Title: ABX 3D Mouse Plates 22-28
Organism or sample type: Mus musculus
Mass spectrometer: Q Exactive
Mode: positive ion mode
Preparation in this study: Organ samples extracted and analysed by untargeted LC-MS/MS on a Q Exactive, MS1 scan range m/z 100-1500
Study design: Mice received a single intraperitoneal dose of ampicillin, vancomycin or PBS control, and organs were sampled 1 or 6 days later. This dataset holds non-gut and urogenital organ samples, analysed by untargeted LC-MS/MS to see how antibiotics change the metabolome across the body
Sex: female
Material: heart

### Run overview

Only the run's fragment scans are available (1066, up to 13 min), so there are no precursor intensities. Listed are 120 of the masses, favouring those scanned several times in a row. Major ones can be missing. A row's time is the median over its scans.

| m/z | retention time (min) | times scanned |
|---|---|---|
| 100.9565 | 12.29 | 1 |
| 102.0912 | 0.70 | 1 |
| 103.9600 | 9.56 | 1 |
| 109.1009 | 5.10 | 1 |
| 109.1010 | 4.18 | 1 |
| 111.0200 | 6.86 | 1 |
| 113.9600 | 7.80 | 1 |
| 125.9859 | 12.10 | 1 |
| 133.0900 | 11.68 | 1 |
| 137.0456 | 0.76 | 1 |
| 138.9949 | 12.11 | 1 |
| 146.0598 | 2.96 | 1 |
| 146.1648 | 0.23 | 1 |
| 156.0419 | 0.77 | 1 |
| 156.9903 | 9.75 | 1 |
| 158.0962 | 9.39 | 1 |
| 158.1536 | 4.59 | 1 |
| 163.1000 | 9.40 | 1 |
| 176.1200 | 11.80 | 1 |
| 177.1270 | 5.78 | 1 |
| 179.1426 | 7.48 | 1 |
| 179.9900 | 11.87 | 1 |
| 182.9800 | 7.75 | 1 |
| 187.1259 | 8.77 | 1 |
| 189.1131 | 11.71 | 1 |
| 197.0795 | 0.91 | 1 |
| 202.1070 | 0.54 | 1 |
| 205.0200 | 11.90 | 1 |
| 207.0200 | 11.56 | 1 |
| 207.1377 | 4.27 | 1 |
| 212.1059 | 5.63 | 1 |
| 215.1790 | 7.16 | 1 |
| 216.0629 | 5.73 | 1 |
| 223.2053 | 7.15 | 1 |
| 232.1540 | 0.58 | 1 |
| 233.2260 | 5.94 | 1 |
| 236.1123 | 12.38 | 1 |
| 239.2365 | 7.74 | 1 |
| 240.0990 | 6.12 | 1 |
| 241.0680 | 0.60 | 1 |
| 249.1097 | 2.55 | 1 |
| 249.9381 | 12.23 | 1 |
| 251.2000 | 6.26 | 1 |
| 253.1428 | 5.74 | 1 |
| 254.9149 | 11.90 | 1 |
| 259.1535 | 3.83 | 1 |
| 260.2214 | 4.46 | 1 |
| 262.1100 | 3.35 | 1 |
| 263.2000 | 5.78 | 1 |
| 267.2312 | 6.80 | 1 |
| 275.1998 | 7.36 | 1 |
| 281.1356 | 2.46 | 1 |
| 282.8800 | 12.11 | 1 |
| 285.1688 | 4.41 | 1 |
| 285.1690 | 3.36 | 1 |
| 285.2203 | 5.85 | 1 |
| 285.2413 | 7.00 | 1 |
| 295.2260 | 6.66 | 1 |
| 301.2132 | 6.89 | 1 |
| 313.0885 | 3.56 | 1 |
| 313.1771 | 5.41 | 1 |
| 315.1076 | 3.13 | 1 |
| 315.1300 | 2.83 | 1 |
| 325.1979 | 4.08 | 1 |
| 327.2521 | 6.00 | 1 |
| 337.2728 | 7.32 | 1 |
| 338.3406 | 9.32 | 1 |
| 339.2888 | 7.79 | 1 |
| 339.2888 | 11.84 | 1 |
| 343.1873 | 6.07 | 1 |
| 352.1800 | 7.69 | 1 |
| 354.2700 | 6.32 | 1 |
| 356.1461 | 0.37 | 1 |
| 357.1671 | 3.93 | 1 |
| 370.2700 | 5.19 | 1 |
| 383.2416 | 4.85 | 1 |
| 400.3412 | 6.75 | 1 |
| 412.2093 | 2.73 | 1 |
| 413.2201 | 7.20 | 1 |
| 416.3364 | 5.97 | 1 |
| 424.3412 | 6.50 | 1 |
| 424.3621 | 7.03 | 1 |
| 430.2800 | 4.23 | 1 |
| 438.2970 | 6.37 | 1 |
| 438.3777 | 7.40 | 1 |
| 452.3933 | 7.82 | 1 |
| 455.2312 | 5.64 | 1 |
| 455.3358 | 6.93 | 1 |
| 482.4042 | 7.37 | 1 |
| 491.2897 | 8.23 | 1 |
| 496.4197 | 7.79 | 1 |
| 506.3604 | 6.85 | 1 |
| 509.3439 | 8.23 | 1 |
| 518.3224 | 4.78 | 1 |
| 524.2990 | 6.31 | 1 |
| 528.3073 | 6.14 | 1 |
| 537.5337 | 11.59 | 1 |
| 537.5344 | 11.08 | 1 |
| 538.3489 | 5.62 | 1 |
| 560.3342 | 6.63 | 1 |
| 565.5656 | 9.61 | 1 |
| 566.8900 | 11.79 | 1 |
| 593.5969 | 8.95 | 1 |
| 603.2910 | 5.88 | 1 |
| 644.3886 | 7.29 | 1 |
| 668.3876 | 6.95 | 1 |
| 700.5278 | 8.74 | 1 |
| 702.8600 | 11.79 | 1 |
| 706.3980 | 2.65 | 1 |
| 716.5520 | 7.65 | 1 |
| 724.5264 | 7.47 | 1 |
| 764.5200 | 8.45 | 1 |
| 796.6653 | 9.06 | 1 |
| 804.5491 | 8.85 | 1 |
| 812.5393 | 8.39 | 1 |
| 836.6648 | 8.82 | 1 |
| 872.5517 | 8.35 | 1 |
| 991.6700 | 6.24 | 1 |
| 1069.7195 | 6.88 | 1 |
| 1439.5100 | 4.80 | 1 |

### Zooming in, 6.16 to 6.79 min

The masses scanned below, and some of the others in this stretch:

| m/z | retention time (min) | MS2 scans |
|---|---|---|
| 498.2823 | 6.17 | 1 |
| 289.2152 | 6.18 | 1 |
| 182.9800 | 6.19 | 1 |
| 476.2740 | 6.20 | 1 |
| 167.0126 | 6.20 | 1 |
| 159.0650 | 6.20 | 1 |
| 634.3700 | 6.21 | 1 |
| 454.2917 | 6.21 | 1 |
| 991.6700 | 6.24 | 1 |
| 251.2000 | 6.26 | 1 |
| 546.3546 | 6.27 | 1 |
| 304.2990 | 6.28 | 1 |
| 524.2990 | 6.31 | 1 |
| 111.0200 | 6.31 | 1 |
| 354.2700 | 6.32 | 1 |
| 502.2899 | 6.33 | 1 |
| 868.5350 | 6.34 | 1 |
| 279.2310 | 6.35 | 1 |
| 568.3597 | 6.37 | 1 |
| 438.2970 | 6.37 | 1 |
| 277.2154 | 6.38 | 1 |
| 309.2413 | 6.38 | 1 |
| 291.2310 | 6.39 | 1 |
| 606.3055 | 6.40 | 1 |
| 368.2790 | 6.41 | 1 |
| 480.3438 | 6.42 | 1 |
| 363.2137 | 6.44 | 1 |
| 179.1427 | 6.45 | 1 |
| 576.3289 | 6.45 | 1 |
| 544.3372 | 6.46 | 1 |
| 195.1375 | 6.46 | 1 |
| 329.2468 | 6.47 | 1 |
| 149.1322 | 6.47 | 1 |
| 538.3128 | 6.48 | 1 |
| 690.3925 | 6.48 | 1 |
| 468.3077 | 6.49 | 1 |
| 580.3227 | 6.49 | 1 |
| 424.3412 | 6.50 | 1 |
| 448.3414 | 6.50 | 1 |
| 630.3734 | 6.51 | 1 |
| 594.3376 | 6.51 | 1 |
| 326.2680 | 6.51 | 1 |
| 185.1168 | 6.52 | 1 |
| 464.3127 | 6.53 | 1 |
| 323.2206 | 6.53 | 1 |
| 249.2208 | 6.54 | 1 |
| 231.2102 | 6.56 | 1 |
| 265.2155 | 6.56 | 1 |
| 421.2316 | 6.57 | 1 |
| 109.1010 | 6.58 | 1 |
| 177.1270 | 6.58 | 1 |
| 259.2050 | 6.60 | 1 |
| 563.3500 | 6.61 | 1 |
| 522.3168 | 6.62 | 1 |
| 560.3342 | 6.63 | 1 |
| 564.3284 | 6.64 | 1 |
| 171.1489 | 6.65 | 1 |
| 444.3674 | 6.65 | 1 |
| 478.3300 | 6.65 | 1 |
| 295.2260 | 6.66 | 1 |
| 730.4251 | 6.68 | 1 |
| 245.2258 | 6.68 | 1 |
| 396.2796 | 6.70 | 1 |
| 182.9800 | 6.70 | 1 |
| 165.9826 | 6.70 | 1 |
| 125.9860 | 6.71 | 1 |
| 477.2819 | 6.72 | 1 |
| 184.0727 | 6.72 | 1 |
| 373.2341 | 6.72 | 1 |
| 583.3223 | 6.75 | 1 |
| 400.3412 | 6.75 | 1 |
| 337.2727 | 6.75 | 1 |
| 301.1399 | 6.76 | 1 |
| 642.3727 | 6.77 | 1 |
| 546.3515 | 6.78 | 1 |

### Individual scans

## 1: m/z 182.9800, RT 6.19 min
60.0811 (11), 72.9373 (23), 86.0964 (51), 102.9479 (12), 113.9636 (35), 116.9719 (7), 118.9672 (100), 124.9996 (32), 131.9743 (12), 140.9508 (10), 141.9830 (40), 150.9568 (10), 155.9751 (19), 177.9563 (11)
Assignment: Reads as inorganic or metal-containing ion.

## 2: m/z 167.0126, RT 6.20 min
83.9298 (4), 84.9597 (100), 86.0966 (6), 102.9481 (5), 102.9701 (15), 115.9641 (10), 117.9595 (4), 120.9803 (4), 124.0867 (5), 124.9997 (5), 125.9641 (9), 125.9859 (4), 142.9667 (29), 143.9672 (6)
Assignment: Reads as inorganic or metal-containing ion.

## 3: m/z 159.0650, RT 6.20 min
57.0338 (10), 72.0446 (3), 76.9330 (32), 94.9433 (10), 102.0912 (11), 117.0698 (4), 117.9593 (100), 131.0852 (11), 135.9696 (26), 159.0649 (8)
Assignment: Ion formula probably C7H11O4+. This scan alone may not settle the call. Some main peaks are unassigned, so the spectrum may be mixed.

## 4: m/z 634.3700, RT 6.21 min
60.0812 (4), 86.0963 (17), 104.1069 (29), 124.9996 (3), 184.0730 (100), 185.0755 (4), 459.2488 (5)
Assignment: Ion C31H57NO10P+, likely [M+H]+ of C31H56NO10P; structure open. Class: Glycerophospholipids.
Assigned peaks:
86.0963: C5H12N+
104.1069: C5H14NO+
184.0730: C5H15NO4P+
459.2488: C23H40O7P+

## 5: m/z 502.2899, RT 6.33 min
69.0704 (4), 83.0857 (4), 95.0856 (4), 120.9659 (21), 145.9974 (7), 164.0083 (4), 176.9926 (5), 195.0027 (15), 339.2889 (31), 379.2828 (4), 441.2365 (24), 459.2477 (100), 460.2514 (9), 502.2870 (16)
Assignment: C23H46NO7P, seen as [M+Na]+: LPE 18:1. (lysophosphatidylethanolamine).
Assigned peaks:
83.0857: C6H11+
95.0856: C7H11+
145.9974: C2H6NNaO3P+
164.0083: C2H8NNaO4P+
176.9926: C3H7NaO5P+
195.0027: C3H9NaO6P+
339.2889: C21H39O3+
379.2828: C21H40NaO4+
441.2365: C21H39NaO6P+ (C2H7NO lost)
459.2477: C21H41NaO7P+ (C2H5N lost)
502.2870: precursor

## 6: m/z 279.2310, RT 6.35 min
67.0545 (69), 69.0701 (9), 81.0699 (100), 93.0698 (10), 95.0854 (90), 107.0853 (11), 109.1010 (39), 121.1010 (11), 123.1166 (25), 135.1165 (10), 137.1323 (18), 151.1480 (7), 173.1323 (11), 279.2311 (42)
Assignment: Composition C18H31O2+; not identified further. Class: Fatty Acyls.
Assigned peaks:
67.0545: C5H7+
69.0701: C5H9+
81.0699: C6H9+
93.0698: C7H9+
95.0854: C7H11+
107.0853: C8H11+
109.1010: C8H13+
121.1010: C9H13+
123.1166: C9H15+
135.1165: C10H15+
137.1323: C10H17+
151.1480: C11H19+
279.2311: precursor

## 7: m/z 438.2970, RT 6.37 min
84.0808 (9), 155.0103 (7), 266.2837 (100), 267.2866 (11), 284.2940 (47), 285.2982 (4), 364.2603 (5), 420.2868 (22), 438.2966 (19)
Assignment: C21H44NO6P, seen as [M+H]+: LPE O-16:1. The chain is known only by its carbons and double bonds. Class: ether lysophosphatidylethanolamine.
Assigned peaks:
84.0808: C5H10N+
155.0103: C3H8O5P+
266.2837: C18H36N+
284.2940: C18H38NO+
364.2603: C18H39NO4P+ (C3H6O2 lost)
420.2868: C21H43NO5P+ (H2O lost)
438.2966: precursor

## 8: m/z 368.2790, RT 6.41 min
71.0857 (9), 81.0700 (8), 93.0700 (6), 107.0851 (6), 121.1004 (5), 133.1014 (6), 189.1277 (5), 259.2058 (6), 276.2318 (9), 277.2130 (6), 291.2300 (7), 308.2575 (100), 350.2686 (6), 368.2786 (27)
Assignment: Composition C21H38NO4+; not identified further.
Assigned peaks:
71.0857: C5H11+
81.0700: C6H9+
93.0700: C7H9+
107.0851: C8H11+
121.1004: C9H13+
133.1014: C10H13+
189.1277: C13H17O+
259.2058: C18H27O+
276.2318: C18H30NO+ (C3H8O3 lost)
308.2575: C19H34NO2+ (C2H4O2 lost)
350.2686: C21H36NO3+ (H2O lost)
368.2786: precursor

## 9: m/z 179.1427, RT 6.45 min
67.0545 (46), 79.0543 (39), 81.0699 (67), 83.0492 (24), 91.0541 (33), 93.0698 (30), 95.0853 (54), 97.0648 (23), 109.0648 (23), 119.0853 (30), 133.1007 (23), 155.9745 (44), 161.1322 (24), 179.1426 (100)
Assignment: Composition C12H19O+; not identified further. May be an in-source fragment.
Assigned peaks:
67.0545: C5H7+
79.0543: C6H7+
81.0699: C6H9+ (C6H10O lost)
83.0492: C5H7O+ (C7H12 lost)
91.0541: C7H7+ (C5H12O lost)
93.0698: C7H9+ (C5H10O lost)
95.0853: C7H11+ (C5H8O lost)
97.0648: C6H9O+ (C6H10 lost)
109.0648: C7H9O+ (C5H10 lost)
119.0853: C9H11+ (C3H8O lost)
133.1007: C10H13+ (C2H6O lost)
161.1322: C12H17+ (H2O lost)
179.1426: precursor

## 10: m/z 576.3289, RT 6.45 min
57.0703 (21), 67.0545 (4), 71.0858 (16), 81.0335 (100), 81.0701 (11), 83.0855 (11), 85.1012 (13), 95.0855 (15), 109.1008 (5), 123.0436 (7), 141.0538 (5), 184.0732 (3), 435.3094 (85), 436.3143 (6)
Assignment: Composition C28H51NO9P+; not identified further. Class: Glycerophospholipids.
Assigned peaks:
57.0703: C4H9+
67.0545: C5H7+
71.0858: C5H11+
81.0335: C5H5O+
81.0701: C6H9+
83.0855: C6H11+
85.1012: C6H13+
95.0855: C7H11+
109.1008: C8H13+
123.0436: C7H7O2+
141.0538: C7H9O3+
435.3094: C26H43O5+

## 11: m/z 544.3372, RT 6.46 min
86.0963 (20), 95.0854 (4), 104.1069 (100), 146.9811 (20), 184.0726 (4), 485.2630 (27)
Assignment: C26H52NO7P, seen as [M+Na]+: LPC 18:1. (lysophosphatidylcholine).
Assigned peaks:
86.0963: C5H12N+
95.0854: C7H11+
104.1069: C5H14NO+
146.9811: C2H5NaO4P+
485.2630: C23H43NaO7P+ (C3H9N lost)

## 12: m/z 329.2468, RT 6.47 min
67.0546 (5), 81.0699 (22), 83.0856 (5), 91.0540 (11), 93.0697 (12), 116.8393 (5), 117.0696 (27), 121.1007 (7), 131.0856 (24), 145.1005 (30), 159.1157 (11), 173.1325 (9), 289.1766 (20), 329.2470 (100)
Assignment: Composition C22H33O2+; not identified further.
Assigned peaks:
67.0546: C5H7+
81.0699: C6H9+
83.0856: C6H11+
91.0540: C7H7+
93.0697: C7H9+
117.0696: C9H9+
121.1007: C9H13+
131.0856: C10H11+
145.1005: C11H13+
159.1157: C12H15+
173.1325: C13H17+
329.2470: precursor

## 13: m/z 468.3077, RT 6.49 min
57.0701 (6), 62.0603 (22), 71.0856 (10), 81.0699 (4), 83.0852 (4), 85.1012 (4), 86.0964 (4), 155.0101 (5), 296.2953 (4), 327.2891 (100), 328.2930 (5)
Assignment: Level 3: LPE 17:0 | C22H46NO7P | [M+H]+.
Assigned peaks:
57.0701: C4H9+
62.0603: C2H8NO+
71.0856: C5H11+
85.1012: C6H13+
155.0101: C3H8O5P+
296.2953: C19H38NO+
327.2891: C20H39O3+

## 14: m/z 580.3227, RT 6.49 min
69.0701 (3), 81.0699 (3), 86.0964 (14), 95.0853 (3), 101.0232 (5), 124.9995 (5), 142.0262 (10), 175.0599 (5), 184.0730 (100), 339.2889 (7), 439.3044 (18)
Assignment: Composition C27H51NO10P+; not identified further. Class: Glycerophospholipids.
Assigned peaks:
86.0964: C5H12N+
101.0232: C4H5O3+
124.9995: C2H6O4P+
142.0262: C2H9NO4P+
175.0599: C7H11O5+
184.0730: C5H15NO4P+
339.2889: C21H39O3+
439.3044: C25H43O6+

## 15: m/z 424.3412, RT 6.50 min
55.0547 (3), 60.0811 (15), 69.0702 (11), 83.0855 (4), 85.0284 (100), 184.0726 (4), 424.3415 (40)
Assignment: Composition C25H46NO4+; not identified further. Class: Fatty Acyls.
Assigned peaks:
60.0811: C3H10N+
69.0702: C5H9+
83.0855: C6H11+
85.0284: C4H5O2+
424.3415: precursor

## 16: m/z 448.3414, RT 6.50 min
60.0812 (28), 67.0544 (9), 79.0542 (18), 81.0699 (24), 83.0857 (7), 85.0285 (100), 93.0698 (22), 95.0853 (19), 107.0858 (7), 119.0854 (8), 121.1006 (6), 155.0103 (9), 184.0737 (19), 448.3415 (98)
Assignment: Lipid CAR 20:4 (C27H45NO4, [M+H]+), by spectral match. Class: acylcarnitine.
Assigned peaks:
60.0812: C3H10N+
67.0544: C5H7+
79.0542: C6H7+
81.0699: C6H9+
83.0857: C6H11+
85.0285: C4H5O2+
93.0698: C7H9+
95.0853: C7H11+
107.0858: C8H11+
119.0854: C9H11+
448.3415: precursor

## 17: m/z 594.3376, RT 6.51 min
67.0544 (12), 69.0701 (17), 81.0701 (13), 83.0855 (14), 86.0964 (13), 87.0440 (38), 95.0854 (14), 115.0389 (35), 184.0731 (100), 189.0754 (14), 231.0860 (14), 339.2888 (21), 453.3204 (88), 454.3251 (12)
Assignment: Composition C28H53NO10P+; not identified further. Class: Glycerophospholipids.
Assigned peaks:
67.0544: C5H7+
69.0701: C5H9+
81.0701: C6H9+
83.0855: C6H11+
86.0964: C5H12N+
87.0440: C4H7O2+
95.0854: C7H11+
115.0389: C5H7O3+
184.0731: C5H15NO4P+
189.0754: C8H13O5+
231.0860: C10H15O6+
339.2888: C21H39O3+
453.3204: C26H45O6+

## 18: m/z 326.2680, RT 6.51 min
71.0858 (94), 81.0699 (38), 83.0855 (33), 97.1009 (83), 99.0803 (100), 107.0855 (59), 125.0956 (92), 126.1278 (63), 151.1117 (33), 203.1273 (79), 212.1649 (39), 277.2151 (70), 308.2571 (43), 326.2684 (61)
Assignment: Composition C19H36NO3+; not identified further. Class: Fatty Acyls.
Assigned peaks:
71.0858: C5H11+
81.0699: C6H9+
83.0855: C6H11+
97.1009: C7H13+
99.0803: C6H11O+
107.0855: C8H11+
125.0956: C8H13O+
151.1117: C10H15O+
212.1649: C12H22NO2+
277.2151: C18H29O2+
308.2571: C19H34NO2+ (H2O lost)
326.2684: precursor

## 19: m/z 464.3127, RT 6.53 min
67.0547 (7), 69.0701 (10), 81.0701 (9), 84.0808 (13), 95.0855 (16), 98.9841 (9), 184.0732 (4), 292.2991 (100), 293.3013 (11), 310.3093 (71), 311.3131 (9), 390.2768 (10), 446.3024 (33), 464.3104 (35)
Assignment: Ion C23H47NO6P+, likely [M+H]+ of C23H46NO6P; structure open. Class: Glycerophospholipids.
Assigned peaks:
67.0547: C5H7+
69.0701: C5H9+
81.0701: C6H9+
84.0808: C5H10N+
95.0855: C7H11+
98.9841: H4O4P+
184.0732: C5H15NO4P+
292.2991: C20H38N+
310.3093: C20H40NO+
390.2768: C20H41NO4P+ (C3H6O2 lost)
446.3024: C23H45NO5P+ (H2O lost)
464.3104: precursor
Candidates for C23H46NO6P [M+H]+, with the chance of each:
CCCCCC=CCC=CCCCCCCCCNCCOP(=O)(O)OCC(O)CO (in silico) 0.13
other 0.87

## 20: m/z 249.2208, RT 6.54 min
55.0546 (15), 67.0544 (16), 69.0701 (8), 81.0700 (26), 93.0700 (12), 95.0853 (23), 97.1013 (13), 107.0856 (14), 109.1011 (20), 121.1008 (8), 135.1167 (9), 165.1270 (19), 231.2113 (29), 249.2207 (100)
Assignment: Composition C17H29O+; not identified further.
Assigned peaks:
55.0546: C4H7+
67.0544: C5H7+
69.0701: C5H9+
81.0700: C6H9+
93.0700: C7H9+
95.0853: C7H11+
97.1013: C7H13+
107.0856: C8H11+
109.1011: C8H13+
121.1008: C9H13+
135.1167: C10H15+
165.1270: C11H17O+ (C6H12 lost)
231.2113: C17H27+ (H2O lost)
249.2207: precursor

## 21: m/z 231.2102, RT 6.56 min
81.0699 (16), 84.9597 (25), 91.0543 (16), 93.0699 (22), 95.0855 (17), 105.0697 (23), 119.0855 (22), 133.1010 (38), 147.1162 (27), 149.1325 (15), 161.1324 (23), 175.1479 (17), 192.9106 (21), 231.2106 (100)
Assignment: Composition C17H27+; not identified further.
Assigned peaks:
81.0699: C6H9+
91.0543: C7H7+
93.0699: C7H9+
95.0855: C7H11+
105.0697: C8H9+
119.0855: C9H11+
133.1010: C10H13+ (C7H14 lost)
147.1162: C11H15+ (C6H12 lost)
149.1325: C11H17+ (C6H10 lost)
161.1324: C12H17+ (C5H10 lost)
175.1479: C13H19+ (C4H8 lost)
231.2106: precursor

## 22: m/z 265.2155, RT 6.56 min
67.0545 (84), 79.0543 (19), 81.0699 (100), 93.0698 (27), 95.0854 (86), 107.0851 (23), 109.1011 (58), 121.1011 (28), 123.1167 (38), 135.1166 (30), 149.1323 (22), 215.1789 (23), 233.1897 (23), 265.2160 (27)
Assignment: Composition C17H29O2+; not identified further. Class: Fatty Acyls.
Assigned peaks:
67.0545: C5H7+
79.0543: C6H7+
81.0699: C6H9+
93.0698: C7H9+
95.0854: C7H11+
107.0851: C8H11+
109.1011: C8H13+
121.1011: C9H13+
123.1167: C9H15+
135.1166: C10H15+
149.1323: C11H17+
215.1789: C16H23+
233.1897: C16H25O+ (CH4O lost)
265.2160: precursor

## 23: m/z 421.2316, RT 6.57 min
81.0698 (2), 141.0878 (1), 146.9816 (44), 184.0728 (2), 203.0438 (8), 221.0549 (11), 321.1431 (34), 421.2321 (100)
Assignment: Ion C18H39NaO7P+, likely [M+Na]+ of C18H39O7P; structure open. Class: Organic phosphoric acids and derivatives.
Assigned peaks:
146.9816: C2H5NaO4P+
203.0438: C6H13NaO4P+
221.0549: C6H15NaO5P+
321.1431: C12H27NaO6P+
421.2321: precursor
Candidates for C18H39O7P [M+Na]+, with the chance of each:
Tri(butoxyethyl)phosphate, CCCCOCCOP(=O)(OCCOCCCC)OCCOCCCC 0.17
other 0.83

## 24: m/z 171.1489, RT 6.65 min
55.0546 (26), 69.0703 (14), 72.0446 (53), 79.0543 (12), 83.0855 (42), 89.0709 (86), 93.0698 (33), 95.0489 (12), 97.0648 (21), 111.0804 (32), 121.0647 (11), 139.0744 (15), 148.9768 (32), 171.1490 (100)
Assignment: Ion C9H19N2O+, likely [M+H]+ of C9H18N2O; structure open.
Assigned peaks:
55.0546: C4H7+
69.0703: C5H9+
72.0446: C3H6NO+ (C6H13N lost)
79.0543: C6H7+
83.0855: C6H11+ (C3H8N2O lost)
89.0709: C3H9N2O+ (C6H10 lost)
93.0698: C7H9+
97.0648: C6H9O+ (C3H10N2 lost)
111.0804: C7H11O+ (C2H8N2 lost)
171.1490: precursor

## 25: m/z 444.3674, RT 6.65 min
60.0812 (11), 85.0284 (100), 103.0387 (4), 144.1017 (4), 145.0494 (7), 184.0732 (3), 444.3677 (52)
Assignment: CAR 18:0;O, C25H49NO5, [M+H]+; acylcarnitine by its class-specific fragments.
Assigned peaks:
60.0812: C3H10N+
85.0284: C4H5O2+
103.0387: C4H7O3+
145.0494: C6H9O4+
444.3677: precursor

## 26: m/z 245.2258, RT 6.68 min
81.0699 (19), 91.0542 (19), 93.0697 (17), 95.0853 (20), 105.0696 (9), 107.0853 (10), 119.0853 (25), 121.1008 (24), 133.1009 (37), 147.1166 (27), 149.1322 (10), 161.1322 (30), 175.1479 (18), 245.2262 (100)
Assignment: Composition C18H29+; not identified further. May be an in-source fragment.
Assigned peaks:
81.0699: C6H9+
91.0542: C7H7+
93.0697: C7H9+
95.0853: C7H11+
105.0696: C8H9+
107.0853: C8H11+
119.0853: C9H11+
121.1008: C9H13+
133.1009: C10H13+
147.1166: C11H15+ (C7H14 lost)
149.1322: C11H17+ (C7H12 lost)
161.1322: C12H17+ (C6H12 lost)
175.1479: C13H19+ (C5H10 lost)
245.2262: precursor

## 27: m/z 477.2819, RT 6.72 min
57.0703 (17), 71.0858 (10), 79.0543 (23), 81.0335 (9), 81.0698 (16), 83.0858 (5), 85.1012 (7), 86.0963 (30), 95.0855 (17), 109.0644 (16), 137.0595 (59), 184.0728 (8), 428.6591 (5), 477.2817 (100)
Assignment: Low-mass fragments fit 109.0644 C7H9O+, 95.0855 C7H11+, 86.0963 C5H12N+, 85.1012 C6H13+, 83.0858 C6H11+, 81.0698 C6H9+, 81.0335 C5H5O+, 79.0543 C6H7+, 71.0858 C5H11+, 57.0703 C4H9+.

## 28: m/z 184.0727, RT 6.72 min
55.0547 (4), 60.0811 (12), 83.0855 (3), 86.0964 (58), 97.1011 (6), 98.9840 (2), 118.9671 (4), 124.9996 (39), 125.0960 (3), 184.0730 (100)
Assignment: Composition C5H15NO4P+; not identified further. Class: Organonitrogen compounds.
Assigned peaks:
55.0547: C4H7+
60.0811: C3H10N+
86.0964: C5H12N+ (H3PO4 lost)
98.9840: H4O4P+ (C5H11N lost)
124.9996: C2H6O4P+ (C3H9N lost)
184.0730: precursor

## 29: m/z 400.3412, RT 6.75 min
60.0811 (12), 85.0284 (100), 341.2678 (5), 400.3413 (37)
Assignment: Composition C23H46NO4+; not identified further. Class: Fatty Acyls.
Assigned peaks:
60.0811: C3H10N+
85.0284: C4H5O2+
341.2678: C20H37O4+ (C3H9N lost)
400.3413: precursor

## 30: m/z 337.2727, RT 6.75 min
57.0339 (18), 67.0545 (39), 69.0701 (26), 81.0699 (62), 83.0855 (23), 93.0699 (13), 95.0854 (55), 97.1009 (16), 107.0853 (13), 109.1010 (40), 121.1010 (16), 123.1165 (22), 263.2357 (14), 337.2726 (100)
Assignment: Composition C21H37O3+; not identified further.
Assigned peaks:
57.0339: C3H5O+
67.0545: C5H7+
69.0701: C5H9+
81.0699: C6H9+
83.0855: C6H11+
93.0699: C7H9+
95.0854: C7H11+
97.1009: C7H13+
107.0853: C8H11+
109.1010: C8H13+
121.1010: C9H13+
123.1165: C9H15+
263.2357: C18H31O+ (C3H6O2 lost)
337.2726: precursor

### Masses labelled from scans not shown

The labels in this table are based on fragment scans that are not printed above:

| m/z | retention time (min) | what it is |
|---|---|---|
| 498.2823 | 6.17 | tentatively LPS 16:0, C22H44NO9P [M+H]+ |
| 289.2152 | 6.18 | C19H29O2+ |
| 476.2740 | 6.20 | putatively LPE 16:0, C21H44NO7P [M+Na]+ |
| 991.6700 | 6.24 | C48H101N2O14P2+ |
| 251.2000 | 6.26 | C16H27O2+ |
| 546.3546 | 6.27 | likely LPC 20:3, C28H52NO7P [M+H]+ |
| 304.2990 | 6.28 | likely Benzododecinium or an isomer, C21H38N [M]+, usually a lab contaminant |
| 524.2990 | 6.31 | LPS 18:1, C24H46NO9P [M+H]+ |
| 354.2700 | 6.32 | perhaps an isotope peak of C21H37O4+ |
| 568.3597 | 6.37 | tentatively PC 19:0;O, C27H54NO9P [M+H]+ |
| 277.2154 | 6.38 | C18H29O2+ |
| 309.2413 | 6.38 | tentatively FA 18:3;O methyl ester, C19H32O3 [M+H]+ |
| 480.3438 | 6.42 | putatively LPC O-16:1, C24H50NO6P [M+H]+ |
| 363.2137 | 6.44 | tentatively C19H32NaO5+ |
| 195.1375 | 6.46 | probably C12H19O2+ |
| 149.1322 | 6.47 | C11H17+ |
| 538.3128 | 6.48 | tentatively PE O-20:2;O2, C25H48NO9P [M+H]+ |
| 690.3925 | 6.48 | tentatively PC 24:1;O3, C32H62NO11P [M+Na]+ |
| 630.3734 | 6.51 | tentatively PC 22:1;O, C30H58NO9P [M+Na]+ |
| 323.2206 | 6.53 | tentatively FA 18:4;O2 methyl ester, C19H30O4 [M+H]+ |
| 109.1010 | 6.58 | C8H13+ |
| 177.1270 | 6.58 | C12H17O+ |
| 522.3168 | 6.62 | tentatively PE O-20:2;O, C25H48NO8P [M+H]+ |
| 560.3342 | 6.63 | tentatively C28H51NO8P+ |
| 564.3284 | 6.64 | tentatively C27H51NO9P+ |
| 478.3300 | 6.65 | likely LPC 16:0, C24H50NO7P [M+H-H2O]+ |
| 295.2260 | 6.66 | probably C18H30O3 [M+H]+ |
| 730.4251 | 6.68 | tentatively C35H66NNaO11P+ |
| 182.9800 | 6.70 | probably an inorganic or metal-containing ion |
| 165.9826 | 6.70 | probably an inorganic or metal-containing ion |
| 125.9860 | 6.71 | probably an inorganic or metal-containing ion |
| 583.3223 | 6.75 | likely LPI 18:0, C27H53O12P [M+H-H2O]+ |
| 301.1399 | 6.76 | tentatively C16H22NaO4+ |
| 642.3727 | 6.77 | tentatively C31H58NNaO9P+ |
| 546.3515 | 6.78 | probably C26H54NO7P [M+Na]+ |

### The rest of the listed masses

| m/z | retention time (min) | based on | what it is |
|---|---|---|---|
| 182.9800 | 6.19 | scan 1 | probably an inorganic or metal-containing ion |
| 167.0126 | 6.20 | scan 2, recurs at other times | probably an inorganic or metal-containing ion (perhaps background, or a peak's tail) |
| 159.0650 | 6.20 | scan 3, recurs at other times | tentatively C7H11O4+ (the spectrum may be mixed) (perhaps background, or a peak's tail) |
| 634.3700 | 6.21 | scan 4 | probably C31H56NO10P [M+H]+ |
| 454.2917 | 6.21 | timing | probably [M+H]+ of the molecule that gives 476.2740 (putatively LPE 16:0) |
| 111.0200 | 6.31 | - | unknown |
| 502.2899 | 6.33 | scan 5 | putatively LPE 18:1, C23H46NO7P [M+Na]+ |
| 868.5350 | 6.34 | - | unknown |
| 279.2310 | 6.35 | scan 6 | C18H31O2+ |
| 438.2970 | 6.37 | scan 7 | putatively LPE O-16:1, C21H44NO6P [M+H]+ |
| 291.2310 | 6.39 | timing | probably [M+H-H2O]+ of the molecule that gives 309.2413 (tentatively FA 18:3;O methyl ester) |
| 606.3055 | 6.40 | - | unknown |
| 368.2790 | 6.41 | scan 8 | C21H38NO4+ |
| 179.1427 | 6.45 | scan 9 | C12H19O+ |
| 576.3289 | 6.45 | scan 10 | C28H51NO9P+ |
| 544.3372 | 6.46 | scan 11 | putatively LPC 18:1, C26H52NO7P [M+Na]+ |
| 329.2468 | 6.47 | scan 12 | C22H33O2+ |
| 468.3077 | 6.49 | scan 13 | LPE 17:0, C22H46NO7P [M+H]+ |
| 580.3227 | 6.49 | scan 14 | C27H51NO10P+ |
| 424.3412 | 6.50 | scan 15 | C25H46NO4+ |
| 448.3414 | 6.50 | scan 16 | putatively CAR 20:4, C27H45NO4 [M+H]+ |
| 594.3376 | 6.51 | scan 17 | C28H53NO10P+ |
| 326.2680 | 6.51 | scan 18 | C19H36NO3+ |
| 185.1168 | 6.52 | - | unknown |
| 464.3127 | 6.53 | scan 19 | probably C23H46NO6P [M+H]+ |
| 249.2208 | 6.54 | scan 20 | C17H29O+ |
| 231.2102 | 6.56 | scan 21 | C17H27+ |
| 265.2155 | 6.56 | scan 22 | C17H29O2+ |
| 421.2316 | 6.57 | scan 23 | probably C18H39O7P [M+Na]+ |
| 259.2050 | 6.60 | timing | probably [M+H-2H2O]+ of the molecule that gives 295.2260 (C18H30O3) |
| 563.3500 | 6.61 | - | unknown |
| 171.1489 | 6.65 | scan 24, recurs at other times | probably C9H18N2O [M+H]+ (perhaps background, or a peak's tail) |
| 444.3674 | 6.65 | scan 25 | CAR 18:0;O, C25H49NO5 [M+H]+ |
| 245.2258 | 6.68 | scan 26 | C18H29+ |
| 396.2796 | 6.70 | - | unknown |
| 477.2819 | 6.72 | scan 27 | unknown |
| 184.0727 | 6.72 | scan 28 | C5H15NO4P+ |
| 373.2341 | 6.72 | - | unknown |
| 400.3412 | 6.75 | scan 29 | C23H46NO4+ |
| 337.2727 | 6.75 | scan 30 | C21H37O3+ |

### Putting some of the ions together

- At 6.20 min, 2 masses probably come from one molecule, putatively LPE 16:0 (C21H44NO7P): 476.2740 [M+Na]+ and 454.2917 [M+H]+.
- At 6.38 min, 2 masses probably come from one molecule, tentatively FA 18:3;O methyl ester (C19H32O3): 309.2413 [M+H]+ and 291.2310 [M+H-H2O]+.
- At 6.66 min, 2 masses probably come from one molecule, C18H30O3: 295.2260 [M+H]+ and 259.2050 [M+H-2H2O]+.